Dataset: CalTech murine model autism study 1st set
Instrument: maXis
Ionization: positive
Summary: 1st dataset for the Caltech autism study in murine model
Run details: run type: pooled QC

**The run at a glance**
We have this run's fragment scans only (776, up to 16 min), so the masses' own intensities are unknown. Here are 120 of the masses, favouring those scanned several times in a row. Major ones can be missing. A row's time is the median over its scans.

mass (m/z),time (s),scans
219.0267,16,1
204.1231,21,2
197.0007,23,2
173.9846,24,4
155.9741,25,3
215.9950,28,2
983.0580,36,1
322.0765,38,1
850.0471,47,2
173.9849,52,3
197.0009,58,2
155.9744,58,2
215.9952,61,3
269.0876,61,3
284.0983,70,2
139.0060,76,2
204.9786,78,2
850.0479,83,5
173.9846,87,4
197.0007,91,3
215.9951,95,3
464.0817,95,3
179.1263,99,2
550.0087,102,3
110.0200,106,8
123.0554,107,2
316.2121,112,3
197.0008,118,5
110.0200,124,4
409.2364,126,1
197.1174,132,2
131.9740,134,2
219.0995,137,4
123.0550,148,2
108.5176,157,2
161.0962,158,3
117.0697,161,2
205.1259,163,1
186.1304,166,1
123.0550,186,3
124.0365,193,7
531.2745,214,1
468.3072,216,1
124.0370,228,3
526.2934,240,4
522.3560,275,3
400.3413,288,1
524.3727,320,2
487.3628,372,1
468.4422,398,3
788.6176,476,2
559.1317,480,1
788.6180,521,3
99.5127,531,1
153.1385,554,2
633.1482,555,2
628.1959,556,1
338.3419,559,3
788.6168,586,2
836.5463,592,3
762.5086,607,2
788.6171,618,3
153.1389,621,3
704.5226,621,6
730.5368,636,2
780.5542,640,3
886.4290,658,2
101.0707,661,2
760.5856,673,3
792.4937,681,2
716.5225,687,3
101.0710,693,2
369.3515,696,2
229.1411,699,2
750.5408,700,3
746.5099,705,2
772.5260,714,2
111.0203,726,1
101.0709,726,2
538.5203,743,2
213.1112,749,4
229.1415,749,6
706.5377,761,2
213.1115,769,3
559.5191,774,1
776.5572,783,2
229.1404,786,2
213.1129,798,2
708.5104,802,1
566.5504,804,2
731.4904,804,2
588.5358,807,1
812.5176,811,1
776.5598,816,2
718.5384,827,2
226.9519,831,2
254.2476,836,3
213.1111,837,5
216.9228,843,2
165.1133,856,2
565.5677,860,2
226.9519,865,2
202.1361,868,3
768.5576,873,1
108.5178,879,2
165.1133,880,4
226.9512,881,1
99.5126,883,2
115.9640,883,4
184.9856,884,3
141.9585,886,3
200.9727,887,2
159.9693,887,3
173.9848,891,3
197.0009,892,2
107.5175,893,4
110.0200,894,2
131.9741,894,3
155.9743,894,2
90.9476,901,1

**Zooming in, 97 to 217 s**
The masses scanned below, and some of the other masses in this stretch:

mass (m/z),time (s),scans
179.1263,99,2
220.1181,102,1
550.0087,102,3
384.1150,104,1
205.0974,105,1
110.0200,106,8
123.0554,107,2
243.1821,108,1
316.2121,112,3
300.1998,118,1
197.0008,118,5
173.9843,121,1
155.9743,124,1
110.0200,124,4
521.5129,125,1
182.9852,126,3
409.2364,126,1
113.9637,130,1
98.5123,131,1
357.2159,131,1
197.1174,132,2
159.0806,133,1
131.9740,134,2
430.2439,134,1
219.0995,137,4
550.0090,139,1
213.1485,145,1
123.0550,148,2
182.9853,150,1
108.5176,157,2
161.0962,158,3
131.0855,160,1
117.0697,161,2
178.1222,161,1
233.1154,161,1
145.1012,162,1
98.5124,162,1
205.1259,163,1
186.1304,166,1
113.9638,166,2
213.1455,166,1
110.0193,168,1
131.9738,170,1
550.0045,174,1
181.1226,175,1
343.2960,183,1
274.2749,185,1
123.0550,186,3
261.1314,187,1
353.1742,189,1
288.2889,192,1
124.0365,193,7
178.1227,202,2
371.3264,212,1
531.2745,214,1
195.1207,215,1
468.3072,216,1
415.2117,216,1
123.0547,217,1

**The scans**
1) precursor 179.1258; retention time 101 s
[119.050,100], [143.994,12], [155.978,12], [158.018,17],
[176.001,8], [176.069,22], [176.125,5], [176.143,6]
Tentative composition C11H16NO+. The selected precursor is its M+1 isotope peak. Estimated probability 0.80.

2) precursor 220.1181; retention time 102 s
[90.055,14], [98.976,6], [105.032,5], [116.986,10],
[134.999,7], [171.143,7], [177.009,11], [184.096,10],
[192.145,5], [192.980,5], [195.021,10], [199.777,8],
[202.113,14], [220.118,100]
[M+H]+ of C9H17NO5; best candidate, uncertain: pantothenic acid, CC(C)(CO)C(O)C(=O)NCCC(=O)O.

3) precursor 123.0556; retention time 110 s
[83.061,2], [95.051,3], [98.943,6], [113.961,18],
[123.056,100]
Tentative composition C6H7N2O+. This scan alone may not settle the call.

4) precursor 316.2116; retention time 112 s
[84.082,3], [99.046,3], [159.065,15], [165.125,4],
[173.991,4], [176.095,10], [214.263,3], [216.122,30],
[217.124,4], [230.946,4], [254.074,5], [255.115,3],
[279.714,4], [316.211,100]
Likely formula C16H29NO5 ([M+H]+, ion C16H30NO5+).

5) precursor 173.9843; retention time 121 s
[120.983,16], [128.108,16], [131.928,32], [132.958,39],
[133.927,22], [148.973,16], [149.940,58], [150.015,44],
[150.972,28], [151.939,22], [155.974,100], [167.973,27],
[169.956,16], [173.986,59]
Tentative composition C5H4NO4S+. This scan alone may not settle the call.

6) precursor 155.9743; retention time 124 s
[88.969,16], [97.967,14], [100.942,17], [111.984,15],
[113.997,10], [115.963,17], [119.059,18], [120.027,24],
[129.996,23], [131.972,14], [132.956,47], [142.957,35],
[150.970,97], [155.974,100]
Reads as inorganic or metal-containing ion. Estimated probability 0.80.

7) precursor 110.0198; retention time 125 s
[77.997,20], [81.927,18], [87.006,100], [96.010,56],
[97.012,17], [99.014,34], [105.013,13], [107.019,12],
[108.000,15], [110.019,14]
Reads as inorganic or metal-containing ion. This scan alone may not settle the call. Estimated probability 0.74.

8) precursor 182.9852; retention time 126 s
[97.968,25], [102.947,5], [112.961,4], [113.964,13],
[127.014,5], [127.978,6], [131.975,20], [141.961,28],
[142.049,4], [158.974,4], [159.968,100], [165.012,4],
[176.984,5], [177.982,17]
Reads as inorganic or metal-containing ion. Estimated probability 0.80.

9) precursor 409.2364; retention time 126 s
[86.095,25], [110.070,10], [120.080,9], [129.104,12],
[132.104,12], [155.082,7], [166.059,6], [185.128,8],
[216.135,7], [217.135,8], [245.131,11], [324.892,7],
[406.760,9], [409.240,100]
Unknown.

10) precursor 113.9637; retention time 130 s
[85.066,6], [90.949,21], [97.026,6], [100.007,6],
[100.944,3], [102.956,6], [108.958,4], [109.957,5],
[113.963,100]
Reads as iron adduct ion (FeC2H4NO+). This scan alone may not settle the call. Estimated probability 0.94.

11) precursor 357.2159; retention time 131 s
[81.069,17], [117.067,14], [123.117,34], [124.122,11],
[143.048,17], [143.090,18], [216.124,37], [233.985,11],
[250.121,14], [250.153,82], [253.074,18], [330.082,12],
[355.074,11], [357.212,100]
Unassigned.

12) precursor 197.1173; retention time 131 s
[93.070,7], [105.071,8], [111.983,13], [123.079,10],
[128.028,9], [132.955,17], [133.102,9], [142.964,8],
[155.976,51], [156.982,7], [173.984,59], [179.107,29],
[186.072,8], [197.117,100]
Likely formula C11H16O3 ([M+H]+, ion C11H17O3+). Some main peaks are unassigned, so the spectrum may be mixed.

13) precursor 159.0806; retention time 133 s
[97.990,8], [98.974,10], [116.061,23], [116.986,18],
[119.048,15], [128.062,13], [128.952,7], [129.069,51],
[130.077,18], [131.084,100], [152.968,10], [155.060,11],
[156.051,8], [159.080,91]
Ion formula C11H11O+; adduct and structure open. This scan alone may not settle the call. Estimated probability 0.98.
Peaks: 116.061 C9H8+•; 119.048 C8H7O+ (loss of C3H4); 128.062 C10H8+•; 129.069 C10H9+ (loss of CH2O); 130.077 C10H10+•; 131.084 C10H11+ (loss of CO); 159.080 C11H11O+ precursor

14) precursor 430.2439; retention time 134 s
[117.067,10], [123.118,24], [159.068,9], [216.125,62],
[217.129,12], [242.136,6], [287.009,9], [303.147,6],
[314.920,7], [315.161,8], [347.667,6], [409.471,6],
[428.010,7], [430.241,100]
Ion formula C21H36NO8+; adduct and structure open. This scan alone may not settle the call.

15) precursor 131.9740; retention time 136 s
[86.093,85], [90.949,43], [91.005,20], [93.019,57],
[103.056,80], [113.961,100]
Reads as iron adduct ion (FeC2H6NO2+). Estimated probability 0.95.

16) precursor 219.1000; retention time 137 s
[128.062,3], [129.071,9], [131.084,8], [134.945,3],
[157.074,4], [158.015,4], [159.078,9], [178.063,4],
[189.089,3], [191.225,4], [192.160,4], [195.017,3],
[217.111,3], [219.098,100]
Tentative composition C11H16NaO3+. This scan alone may not settle the call.

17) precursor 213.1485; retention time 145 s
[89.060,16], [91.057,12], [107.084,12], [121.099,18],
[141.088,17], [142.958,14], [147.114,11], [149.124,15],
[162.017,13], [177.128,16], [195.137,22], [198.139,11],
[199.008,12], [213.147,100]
Ion formula C12H21O3+; adduct and structure open.

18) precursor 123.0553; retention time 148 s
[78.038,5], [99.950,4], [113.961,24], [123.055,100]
Likely formula C6H6N2O ([M+H]+, ion C6H7N2O+).

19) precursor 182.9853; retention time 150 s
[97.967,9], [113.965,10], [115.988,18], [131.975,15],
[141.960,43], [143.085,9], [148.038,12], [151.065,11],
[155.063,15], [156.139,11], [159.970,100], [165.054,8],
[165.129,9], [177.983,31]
Reads as inorganic or metal-containing ion. Estimated probability 0.80.

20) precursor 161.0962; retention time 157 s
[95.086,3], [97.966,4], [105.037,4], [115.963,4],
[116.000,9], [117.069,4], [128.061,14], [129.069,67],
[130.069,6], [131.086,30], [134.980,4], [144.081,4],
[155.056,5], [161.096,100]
Likely formula C11H12O ([M+H]+, ion C11H13O+). This scan alone may not settle the call. Estimated probability 0.83.
Peaks: 95.086 C7H11+ (loss of C4H2O); 117.069 C9H9+ (loss of C2H4O); 128.061 C10H8+•; 129.069 C10H9+ (loss of CH4O); 131.086 C10H11+ (loss of CH2O); 161.096 C11H13O+ precursor
Chance of each structure for C11H12O [M+H]+: 1-methoxy-6-methyl-1H-indene, COC1C=Cc2ccc(C)cc21, p=14%; 2-(2,3-dihydro-1H-inden-4-yl)oxirane, c1cc2c(c(C3CO3)c1)CCC2, p=3%; something else, p=83%

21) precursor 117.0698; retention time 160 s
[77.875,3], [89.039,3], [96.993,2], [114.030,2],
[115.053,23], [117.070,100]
Ion formula C9H9+; adduct and structure open.

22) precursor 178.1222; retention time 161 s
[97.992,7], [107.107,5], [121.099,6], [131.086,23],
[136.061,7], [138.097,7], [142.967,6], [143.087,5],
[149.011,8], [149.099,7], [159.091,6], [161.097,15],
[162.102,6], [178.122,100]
Ion formula C11H16NO+; adduct and structure open.

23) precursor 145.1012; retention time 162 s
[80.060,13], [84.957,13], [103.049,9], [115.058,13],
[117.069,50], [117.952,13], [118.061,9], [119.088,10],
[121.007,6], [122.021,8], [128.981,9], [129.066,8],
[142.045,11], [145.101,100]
Tentative composition C11H13+.

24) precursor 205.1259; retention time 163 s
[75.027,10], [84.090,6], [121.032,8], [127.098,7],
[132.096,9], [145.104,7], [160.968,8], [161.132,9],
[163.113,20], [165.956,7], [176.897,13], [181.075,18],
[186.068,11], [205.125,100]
Tentative composition C10H21O2S+. This scan alone may not settle the call.

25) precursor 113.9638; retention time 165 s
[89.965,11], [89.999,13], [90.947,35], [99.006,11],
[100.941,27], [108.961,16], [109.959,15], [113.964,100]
Reads as inorganic or metal-containing ion. Estimated probability 0.80.

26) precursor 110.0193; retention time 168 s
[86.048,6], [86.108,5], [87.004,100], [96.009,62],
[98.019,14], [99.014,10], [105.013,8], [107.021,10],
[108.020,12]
Reads as inorganic or metal-containing ion. This scan alone may not settle the call. Estimated probability 0.78.

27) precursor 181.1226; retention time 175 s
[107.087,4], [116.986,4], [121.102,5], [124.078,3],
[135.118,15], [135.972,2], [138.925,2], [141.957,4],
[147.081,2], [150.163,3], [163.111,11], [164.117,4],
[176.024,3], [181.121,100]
Ion formula C11H17O2+; adduct and structure open.

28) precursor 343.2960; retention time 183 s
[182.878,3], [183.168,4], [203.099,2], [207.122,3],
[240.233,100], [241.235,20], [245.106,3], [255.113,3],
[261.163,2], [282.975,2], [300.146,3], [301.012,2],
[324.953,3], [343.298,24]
Ion formula C19H39N2O3+; adduct and structure open. This scan alone may not settle the call. Estimated probability 0.97.
Peaks: 240.233 C15H30NO+; 343.298 C19H39N2O3+ precursor

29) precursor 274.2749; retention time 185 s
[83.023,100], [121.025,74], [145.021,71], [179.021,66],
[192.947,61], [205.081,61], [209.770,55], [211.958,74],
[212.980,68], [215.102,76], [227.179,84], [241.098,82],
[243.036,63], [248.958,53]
Tentative composition C16H36NO2+. This scan alone may not settle the call.

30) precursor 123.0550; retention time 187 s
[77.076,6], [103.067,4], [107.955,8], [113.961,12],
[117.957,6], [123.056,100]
Likely formula C6H6N2O ([M+H]+, ion C6H7N2O+).

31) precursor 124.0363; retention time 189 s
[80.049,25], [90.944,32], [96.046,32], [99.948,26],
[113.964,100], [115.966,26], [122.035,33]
Reads as inorganic or metal-containing ion. This scan alone may not settle the call. Estimated probability 0.64.

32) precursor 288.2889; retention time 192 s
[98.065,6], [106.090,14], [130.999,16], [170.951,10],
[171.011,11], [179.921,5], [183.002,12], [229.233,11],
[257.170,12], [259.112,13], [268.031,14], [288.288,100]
Tentative composition C17H38NO2+. Some main peaks are unassigned, so the spectrum may be mixed.

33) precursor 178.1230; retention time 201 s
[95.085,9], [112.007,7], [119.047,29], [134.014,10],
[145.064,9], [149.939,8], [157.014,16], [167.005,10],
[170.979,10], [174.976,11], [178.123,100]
Ion formula C11H16NO+; adduct and structure open. This scan alone may not settle the call.

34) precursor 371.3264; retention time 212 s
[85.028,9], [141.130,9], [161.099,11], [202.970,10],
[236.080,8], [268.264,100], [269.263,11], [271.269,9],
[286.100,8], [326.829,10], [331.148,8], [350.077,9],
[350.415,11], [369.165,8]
Tentative composition C21H43N2O3+. Estimated probability 0.53.
Peaks: 85.028 C4H5O2+; 268.264 C17H34NO+

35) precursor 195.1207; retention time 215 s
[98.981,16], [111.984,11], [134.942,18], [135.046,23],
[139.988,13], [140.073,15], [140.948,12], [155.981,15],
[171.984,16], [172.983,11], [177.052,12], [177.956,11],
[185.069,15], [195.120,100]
Tentative composition C11H16NO2+. The selected precursor is its M+1 isotope peak.

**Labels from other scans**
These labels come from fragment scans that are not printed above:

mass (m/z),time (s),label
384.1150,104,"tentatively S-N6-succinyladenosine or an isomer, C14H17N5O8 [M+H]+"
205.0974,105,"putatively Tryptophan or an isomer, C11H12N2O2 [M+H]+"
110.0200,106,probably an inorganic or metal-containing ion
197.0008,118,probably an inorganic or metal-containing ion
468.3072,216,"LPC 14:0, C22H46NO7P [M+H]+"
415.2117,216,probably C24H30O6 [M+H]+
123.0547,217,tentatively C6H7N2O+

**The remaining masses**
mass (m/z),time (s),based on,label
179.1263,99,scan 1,perhaps an isotope peak of C11H16NO+
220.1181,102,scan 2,"tentatively pantothenic acid, C9H17NO5 [M+H]+"
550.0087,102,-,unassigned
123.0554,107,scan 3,tentatively C6H7N2O+
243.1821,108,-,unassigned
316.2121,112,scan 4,probably C16H29NO5 [M+H]+
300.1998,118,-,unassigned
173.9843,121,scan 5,tentatively C5H4NO4S+
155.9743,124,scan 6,probably an inorganic or metal-containing ion
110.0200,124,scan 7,probably an inorganic or metal-containing ion
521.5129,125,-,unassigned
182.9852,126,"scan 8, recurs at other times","probably an inorganic or metal-containing ion (perhaps background, or a peak's tail)"
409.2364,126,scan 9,unassigned
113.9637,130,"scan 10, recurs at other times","probably an iron adduct ion (perhaps background, or a peak's tail)"
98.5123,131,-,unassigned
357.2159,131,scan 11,unassigned
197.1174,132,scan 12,probably C11H16O3 [M+H]+ (the spectrum may be mixed)
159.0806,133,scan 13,probably C11H11O+
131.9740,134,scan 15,probably an iron adduct ion
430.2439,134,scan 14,probably C21H36NO8+
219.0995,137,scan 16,tentatively C11H16NaO3+
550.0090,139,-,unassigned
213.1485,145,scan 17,probably C12H21O3+
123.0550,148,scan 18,probably C6H6N2O [M+H]+
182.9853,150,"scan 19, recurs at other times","probably an inorganic or metal-containing ion (perhaps background, or a peak's tail)"
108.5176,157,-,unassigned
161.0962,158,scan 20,probably C11H12O [M+H]+
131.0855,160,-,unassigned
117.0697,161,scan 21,probably C9H9+
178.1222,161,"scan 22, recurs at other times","probably C11H16NO+ (perhaps background, or a peak's tail)"
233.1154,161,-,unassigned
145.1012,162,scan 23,tentatively C11H13+
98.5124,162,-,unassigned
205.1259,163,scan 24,tentatively C10H21O2S+
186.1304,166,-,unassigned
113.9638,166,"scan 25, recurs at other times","probably an inorganic or metal-containing ion (perhaps background, or a peak's tail)"
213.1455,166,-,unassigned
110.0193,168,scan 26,probably an inorganic or metal-containing ion
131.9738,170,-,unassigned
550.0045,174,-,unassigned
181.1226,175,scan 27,probably C11H17O2+
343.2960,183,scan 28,probably C19H39N2O3+
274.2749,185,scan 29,tentatively C16H36NO2+
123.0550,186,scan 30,probably C6H6N2O [M+H]+
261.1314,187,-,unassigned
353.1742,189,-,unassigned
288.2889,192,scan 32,tentatively C17H38NO2+ (the spectrum may be mixed)
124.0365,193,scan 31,probably an inorganic or metal-containing ion
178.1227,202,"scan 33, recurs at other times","probably C11H16NO+ (perhaps background, or a peak's tail)"
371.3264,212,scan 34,tentatively C21H43N2O3+
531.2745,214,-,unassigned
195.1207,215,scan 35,perhaps an isotope peak of C11H16NO2+